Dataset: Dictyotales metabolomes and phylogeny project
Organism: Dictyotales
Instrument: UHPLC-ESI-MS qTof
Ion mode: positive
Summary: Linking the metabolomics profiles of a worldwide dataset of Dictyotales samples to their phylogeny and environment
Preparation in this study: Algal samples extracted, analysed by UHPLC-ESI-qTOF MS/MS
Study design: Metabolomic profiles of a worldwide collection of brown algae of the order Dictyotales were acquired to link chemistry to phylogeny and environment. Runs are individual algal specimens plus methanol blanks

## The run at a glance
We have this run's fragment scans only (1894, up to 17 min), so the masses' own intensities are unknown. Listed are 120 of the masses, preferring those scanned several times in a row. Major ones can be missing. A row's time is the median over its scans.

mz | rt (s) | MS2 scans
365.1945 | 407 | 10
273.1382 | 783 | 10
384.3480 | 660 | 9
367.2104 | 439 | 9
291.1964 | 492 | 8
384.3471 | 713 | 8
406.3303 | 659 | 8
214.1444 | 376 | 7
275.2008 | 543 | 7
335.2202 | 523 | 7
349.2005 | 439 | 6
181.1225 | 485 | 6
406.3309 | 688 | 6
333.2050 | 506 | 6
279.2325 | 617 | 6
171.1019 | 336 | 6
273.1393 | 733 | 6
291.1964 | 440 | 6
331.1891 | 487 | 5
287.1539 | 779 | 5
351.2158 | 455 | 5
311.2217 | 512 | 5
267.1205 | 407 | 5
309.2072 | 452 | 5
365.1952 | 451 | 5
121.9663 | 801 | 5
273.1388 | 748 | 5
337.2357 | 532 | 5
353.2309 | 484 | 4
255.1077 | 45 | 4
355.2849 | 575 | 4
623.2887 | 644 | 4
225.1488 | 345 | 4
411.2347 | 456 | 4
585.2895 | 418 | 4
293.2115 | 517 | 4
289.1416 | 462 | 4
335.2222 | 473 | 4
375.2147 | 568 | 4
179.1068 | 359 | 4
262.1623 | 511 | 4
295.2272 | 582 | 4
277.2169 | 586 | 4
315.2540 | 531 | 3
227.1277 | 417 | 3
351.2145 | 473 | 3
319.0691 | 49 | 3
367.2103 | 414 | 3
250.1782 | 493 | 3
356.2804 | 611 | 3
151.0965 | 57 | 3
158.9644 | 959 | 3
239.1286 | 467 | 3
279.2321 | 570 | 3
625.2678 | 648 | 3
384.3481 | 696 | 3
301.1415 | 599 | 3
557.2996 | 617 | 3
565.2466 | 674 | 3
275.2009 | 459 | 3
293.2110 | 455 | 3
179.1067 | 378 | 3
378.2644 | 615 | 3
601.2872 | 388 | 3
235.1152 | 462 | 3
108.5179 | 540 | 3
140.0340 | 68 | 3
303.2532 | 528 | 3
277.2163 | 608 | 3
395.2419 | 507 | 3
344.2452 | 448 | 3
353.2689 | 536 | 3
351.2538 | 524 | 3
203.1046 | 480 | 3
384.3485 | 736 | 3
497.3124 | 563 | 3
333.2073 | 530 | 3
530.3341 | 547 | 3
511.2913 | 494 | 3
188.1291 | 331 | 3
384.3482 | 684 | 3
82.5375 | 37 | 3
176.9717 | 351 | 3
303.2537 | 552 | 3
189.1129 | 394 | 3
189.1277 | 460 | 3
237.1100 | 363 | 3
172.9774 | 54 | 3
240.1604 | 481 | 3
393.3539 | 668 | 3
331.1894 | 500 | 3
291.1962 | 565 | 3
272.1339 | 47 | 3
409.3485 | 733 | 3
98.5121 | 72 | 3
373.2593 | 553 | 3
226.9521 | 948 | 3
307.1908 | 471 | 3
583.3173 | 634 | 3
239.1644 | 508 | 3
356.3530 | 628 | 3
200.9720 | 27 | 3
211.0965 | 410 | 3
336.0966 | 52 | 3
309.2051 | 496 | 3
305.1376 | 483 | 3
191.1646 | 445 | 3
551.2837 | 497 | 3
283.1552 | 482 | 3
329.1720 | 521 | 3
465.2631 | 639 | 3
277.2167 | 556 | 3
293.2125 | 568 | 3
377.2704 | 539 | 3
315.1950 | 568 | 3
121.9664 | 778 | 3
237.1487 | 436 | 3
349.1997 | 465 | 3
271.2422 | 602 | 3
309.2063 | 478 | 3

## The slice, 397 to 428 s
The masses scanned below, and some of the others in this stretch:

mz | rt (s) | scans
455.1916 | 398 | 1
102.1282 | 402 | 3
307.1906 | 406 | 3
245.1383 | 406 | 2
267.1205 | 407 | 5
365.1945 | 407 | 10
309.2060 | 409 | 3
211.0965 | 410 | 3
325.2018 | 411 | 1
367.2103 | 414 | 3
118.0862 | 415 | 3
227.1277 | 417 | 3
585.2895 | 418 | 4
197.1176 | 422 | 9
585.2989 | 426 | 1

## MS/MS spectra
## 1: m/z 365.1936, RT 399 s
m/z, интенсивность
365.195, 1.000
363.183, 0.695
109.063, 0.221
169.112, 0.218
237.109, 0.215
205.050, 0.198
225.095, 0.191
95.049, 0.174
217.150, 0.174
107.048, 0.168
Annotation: Best ion formula, uncertain: C18H30NaO6+. Some main peaks are unassigned, so the spectrum may be mixed.

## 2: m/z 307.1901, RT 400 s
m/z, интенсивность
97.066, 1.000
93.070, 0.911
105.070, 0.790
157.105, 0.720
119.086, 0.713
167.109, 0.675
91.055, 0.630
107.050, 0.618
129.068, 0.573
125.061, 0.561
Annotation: Best ion formula, uncertain: C18H27O4+.

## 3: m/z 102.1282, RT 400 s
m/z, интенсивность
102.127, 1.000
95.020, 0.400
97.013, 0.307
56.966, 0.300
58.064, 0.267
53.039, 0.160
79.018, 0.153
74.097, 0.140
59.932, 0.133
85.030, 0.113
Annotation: Best ion formula, uncertain: C6H16N+. This scan alone may not settle the call.

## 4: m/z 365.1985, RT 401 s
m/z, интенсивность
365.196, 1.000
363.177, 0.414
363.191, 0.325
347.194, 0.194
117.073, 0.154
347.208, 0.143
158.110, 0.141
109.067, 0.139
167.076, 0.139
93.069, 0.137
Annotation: No formula scored well. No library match.

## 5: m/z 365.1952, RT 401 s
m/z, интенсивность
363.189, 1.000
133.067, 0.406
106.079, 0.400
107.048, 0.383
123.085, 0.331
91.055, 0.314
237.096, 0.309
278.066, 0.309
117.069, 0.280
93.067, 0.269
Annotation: Low-mass fragments fit 91.055 C7H7+. Possible markers: 91.055 (benzyl or tropylium). No formula scored well. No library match.

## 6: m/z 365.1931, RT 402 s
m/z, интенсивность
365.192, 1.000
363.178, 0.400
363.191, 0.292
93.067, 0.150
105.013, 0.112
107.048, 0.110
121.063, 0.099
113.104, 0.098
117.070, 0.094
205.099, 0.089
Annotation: Best ion formula, uncertain: C18H30NaO6+.

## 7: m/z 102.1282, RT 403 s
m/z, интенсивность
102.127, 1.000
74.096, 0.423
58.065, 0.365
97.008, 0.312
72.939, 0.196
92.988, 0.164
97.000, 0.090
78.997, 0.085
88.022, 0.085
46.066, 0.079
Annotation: Best ion formula, uncertain: C6H16N+. This scan alone may not settle the call.

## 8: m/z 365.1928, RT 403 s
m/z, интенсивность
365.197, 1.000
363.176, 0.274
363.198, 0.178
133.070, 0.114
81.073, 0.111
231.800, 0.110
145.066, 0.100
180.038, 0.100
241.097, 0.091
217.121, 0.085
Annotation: No formula scored well. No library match.

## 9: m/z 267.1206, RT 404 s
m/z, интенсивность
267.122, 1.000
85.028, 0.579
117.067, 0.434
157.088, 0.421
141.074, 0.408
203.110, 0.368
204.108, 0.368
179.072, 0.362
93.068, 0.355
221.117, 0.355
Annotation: Low-mass fragments fit 85.028 C4H5O2+. No formula scored well. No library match.

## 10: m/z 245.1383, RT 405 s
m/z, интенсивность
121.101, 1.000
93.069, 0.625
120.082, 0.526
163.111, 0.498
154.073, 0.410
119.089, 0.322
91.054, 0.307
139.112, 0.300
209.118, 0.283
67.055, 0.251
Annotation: Neutral losses: 2 H2O to 209.118. Low-mass fragments fit 139.112 C9H15O+, 121.101 C9H13+, 67.055 C5H7+. No formula scored well. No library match.

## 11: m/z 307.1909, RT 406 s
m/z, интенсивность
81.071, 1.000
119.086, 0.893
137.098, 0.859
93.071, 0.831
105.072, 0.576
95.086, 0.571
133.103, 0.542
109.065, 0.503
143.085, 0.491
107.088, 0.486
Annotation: Best ion formula, uncertain: C18H27O4+. This scan alone may not settle the call.

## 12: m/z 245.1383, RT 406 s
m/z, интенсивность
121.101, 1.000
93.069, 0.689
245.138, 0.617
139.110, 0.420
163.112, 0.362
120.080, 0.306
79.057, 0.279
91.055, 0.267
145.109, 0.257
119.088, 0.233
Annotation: Low-mass fragments fit 121.101 C9H13+, 93.069 C7H9+. No formula scored well. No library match.

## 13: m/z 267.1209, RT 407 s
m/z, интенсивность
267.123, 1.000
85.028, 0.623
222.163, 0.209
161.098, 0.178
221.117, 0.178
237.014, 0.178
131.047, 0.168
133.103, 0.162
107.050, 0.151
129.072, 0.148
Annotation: Neutral losses: CH2O2 to 221.117. Low-mass fragments fit 85.028 C4H5O2+. No formula scored well. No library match.

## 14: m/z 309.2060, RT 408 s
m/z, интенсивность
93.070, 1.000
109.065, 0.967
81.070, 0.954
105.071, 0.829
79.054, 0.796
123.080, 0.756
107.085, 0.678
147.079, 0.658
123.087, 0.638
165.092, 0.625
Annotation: The ion is C18H29O4+. Some main peaks are unassigned, so the spectrum may be mixed.

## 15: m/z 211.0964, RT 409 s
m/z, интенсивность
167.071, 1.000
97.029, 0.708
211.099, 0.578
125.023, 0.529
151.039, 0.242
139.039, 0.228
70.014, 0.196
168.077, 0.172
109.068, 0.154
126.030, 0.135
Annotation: Low-mass fragments fit 139.039 C7H7O3+, 125.023 C6H5O3+, 97.029 C5H5O2+. No formula scored well. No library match.

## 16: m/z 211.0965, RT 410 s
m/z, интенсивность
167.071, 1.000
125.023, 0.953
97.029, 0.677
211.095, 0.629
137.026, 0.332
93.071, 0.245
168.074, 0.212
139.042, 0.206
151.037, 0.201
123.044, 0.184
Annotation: Low-mass fragments fit 167.071 C9H11O3+, 125.023 C6H5O3+, 97.029 C5H5O2+, 93.071 C7H9+. No formula scored well. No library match.

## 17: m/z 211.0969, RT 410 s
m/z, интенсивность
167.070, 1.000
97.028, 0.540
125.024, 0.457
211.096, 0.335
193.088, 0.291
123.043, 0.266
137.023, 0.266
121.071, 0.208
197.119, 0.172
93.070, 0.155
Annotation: C11H15O4+; most likely C11H14O4 as [M+H]+. No structure assigned. Estimated probability 0.71.
Assigned peaks: 93.070: C7H9+ | 97.028: C5H5O2+ | 123.043: C7H7O2+ | 125.024: C6H5O3+ | 137.023: C7H5O3+ | 167.070: C9H11O3+ | 211.096: C11H15O4+ (precursor)

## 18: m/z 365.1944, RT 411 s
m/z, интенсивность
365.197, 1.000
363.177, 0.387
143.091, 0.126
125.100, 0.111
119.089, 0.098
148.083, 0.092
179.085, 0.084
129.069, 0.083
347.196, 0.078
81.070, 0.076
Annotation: Best ion formula, uncertain: C20H29O6+. This scan alone may not settle the call.

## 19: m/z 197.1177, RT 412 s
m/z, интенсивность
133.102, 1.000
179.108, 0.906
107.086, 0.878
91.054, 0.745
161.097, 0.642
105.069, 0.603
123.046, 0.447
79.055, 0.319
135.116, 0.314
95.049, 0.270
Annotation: C11H17O3+; most likely C11H16O3 as [M+H]+. No structure assigned. This scan alone may not settle the call. Estimated probability 0.92.
Structure candidates for C11H16O3 [M+H]+, most likely first: Loliolide, CC1(C)CC(O)CC2(C)OC(=O)C=C12 (44%) | 2-hydroxy-8-methyl-10-oxatricyclo[5.4.0.04,8]undecan-9-one, CC12C(=O)OCC3C(O)CC1CCC32 (7%) | 8-hydroxy-5,5-dimethyl-4-oxatricyclo[5.2.1.02,6]decan-3-one, CC1(C)OC(=O)C2C3CC(O)C(C3)C21 (5%) | CC(C)(O)C1C2CC3OC(=O)C1C3C2 (3%) | something else (41%)
Assigned peaks: 79.055: C6H7+ | 91.054: C7H7+ | 95.049: C6H7O+ | 107.086: C8H11+ | 133.102: C10H13+ | 161.097: C11H13O+ | 179.108: C11H15O2+

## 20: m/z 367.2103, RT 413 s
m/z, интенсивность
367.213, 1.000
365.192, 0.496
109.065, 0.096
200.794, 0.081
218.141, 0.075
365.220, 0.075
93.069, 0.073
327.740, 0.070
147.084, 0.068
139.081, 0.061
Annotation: Low-mass fragments fit 109.065 C7H9O+, 93.069 C7H9+. No formula scored well. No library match.

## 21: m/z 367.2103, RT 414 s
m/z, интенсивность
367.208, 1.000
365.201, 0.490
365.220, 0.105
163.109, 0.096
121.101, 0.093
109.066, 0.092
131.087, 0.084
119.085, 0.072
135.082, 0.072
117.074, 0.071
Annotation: Low-mass fragments fit 121.101 C9H13+, 119.085 C9H11+. No formula scored well. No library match.

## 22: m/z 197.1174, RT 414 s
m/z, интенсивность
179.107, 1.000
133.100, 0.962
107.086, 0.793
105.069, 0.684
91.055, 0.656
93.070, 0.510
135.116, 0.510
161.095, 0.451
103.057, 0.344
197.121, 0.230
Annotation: The ion is C11H17O3+. This scan alone may not settle the call.

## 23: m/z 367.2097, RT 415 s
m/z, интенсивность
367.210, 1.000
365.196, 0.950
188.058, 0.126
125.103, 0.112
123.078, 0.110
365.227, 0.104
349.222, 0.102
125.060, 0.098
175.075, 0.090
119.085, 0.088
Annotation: Low-mass fragments fit 125.060 C7H9O2+, 119.085 C9H11+. No formula scored well. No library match.

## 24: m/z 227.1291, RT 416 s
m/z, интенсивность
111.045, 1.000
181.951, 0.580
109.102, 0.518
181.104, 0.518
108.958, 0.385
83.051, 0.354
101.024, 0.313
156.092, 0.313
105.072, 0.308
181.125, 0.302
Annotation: Neutral losses: CH2O2 to 181.125. Low-mass fragments fit 109.102 C8H13+, 101.024 C4H5O3+. No formula scored well. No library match.

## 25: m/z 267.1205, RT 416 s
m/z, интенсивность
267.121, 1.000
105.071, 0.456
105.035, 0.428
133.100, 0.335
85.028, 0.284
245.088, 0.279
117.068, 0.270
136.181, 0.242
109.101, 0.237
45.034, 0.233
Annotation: Low-mass fragments fit 109.101 C8H13+, 85.028 C4H5O2+, 45.034 C2H5O+. No formula scored well. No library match.

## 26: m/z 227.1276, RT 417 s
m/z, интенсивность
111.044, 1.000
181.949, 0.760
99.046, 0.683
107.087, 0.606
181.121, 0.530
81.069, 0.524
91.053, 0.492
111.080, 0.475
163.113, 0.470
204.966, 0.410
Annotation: The ion is C12H19O4+. Some main peaks are unassigned, so the spectrum may be mixed.

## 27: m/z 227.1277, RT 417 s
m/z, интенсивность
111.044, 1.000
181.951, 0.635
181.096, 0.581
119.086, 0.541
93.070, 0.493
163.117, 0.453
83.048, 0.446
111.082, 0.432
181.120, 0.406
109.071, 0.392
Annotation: Low-mass fragments fit 119.086 C9H11+, 93.070 C7H9+. No formula scored well. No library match.

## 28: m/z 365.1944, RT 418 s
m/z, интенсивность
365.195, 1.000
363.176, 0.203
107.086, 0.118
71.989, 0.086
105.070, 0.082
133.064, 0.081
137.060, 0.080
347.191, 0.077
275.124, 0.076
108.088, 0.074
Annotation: Low-mass fragments fit 105.070 C8H9+. No formula scored well. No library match.

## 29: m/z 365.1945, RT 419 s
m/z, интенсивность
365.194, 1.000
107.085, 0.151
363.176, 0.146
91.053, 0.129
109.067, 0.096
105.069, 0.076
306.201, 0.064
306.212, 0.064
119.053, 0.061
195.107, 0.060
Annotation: Low-mass fragments fit 107.085 C8H11+. No formula scored well. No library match.

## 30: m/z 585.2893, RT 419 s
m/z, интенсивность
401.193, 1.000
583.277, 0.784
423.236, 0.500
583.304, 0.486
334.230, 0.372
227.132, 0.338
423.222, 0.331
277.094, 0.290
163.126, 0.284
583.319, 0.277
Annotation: Neutral losses: C6H10O5 to 423.236. No formula scored well. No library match.

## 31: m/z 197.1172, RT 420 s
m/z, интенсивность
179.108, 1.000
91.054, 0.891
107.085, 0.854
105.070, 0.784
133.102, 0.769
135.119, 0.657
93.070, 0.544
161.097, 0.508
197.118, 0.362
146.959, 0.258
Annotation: Neutral losses: H2O to 179.108, 2 H2O to 161.097, CH2O2 + H2O to 133.102. Low-mass fragments fit 133.102 C10H13+, 107.085 C8H11+, 105.070 C8H9+, 93.070 C7H9+. No formula scored well. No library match.

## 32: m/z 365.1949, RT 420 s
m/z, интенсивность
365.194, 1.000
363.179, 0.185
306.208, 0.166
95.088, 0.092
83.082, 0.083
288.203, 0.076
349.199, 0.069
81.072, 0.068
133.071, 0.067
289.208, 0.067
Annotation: No formula scored well. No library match.

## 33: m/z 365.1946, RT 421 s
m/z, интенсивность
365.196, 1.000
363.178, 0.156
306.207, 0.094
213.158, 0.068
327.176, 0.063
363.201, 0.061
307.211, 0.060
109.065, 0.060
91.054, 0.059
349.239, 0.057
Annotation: Low-mass fragments fit 109.065 C7H9O+, 91.054 C7H7+. Possible markers: 91.054 (benzyl or tropylium). No formula scored well. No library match.

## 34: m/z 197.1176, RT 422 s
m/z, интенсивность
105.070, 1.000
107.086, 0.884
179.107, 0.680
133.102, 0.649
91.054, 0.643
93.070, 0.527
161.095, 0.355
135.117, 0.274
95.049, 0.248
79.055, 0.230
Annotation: Level 3: C11H16O3 | [M+H]+ | Loliolide or isomer | CC1(C)CC(O)CC2(C)OC(=O)C=C12.
Assigned peaks: 79.055: C6H7+ | 91.054: C7H7+ | 93.070: C7H9+ | 95.049: C6H7O+ | 105.070: C8H9+ | 107.086: C8H11+ | 133.102: C10H13+ | 135.117: C10H15+ | 179.107: C11H15O2+

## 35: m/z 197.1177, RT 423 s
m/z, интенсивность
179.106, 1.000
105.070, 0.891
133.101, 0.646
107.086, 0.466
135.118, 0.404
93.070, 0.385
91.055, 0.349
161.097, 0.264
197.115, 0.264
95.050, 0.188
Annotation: Level 3: C11H16O3 | [M+H]+ | Loliolide or isomer | CC1(C)CC(O)CC2(C)OC(=O)C=C12.
Assigned peaks: 91.055: C7H7+ | 93.070: C7H9+ | 95.050: C6H7O+ | 105.070: C8H9+ | 107.086: C8H11+ | 133.101: C10H13+ | 161.097: C11H13O+ | 179.106: C11H15O2+

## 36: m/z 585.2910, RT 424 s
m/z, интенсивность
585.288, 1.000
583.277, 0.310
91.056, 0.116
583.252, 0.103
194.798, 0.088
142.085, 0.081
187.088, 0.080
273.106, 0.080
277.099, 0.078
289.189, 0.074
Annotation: No formula scored well. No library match.

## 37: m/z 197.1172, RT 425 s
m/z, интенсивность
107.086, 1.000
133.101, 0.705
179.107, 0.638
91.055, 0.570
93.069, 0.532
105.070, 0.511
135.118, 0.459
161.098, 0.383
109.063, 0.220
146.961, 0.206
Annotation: C11H17O3+; most likely C11H16O3 as [M+H]+. No structure assigned. Estimated probability 0.95.
Structure candidates for C11H16O3 [M+H]+, most likely first: Loliolide, CC1(C)CC(O)CC2(C)OC(=O)C=C12 (47%) | 2-hydroxy-8-methyl-10-oxatricyclo[5.4.0.04,8]undecan-9-one, CC12C(=O)OCC3C(O)CC1CCC32 (8%) | 8-hydroxy-5,5-dimethyl-4-oxatricyclo[5.2.1.02,6]decan-3-one, CC1(C)OC(=O)C2C3CC(O)C(C3)C21 (6%) | CC(C)(O)C1C2CC3OC(=O)C1C3C2 (3%) | something else (36%)
Assigned peaks: 91.055: C7H7+ | 93.069: C7H9+ | 105.070: C8H9+ | 107.086: C8H11+ | 133.101: C10H13+ | 135.118: C10H15+ | 179.107: C11H15O2+

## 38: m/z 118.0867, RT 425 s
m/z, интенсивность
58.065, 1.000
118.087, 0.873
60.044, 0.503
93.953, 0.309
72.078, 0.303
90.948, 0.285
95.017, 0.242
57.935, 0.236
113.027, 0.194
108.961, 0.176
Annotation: Best ion formula, uncertain: C5H12NO2+.

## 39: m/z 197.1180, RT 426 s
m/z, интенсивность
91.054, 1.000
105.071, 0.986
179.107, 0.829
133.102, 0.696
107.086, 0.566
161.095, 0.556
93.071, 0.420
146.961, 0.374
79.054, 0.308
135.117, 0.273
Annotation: Neutral losses: H2O to 179.107, CH2O2 + H2O to 133.102. Low-mass fragments fit 135.117 C10H15+, 133.102 C10H13+, 107.086 C8H11+, 93.071 C7H9+, 91.054 C7H7+, 79.054 C6H7+. Possible markers: 91.054 (benzyl or tropylium). No formula scored well. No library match.

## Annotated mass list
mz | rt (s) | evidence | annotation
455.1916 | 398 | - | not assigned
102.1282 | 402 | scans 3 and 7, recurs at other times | tentatively C6H16N+ (perhaps background, or a peak's tail)
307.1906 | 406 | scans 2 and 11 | tentatively C18H27O4+
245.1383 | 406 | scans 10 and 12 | not assigned
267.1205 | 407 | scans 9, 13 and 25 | not assigned
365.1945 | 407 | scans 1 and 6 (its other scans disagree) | tentatively C18H30NaO6+ (the spectrum may be mixed)
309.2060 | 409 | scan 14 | probably C18H29O4+ (the spectrum may be mixed)
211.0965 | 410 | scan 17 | probably C11H14O4 [M+H]+
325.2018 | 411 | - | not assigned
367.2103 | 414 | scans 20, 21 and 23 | not assigned
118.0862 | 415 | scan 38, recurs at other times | tentatively C5H12NO2+ (perhaps background, or a peak's tail)
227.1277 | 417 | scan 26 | probably C12H19O4+ (the spectrum may be mixed)
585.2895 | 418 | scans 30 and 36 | not assigned
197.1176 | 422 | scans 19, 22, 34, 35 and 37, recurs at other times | tentatively Loliolide or an isomer, C11H16O3 [M+H]+ (perhaps background, or a peak's tail)
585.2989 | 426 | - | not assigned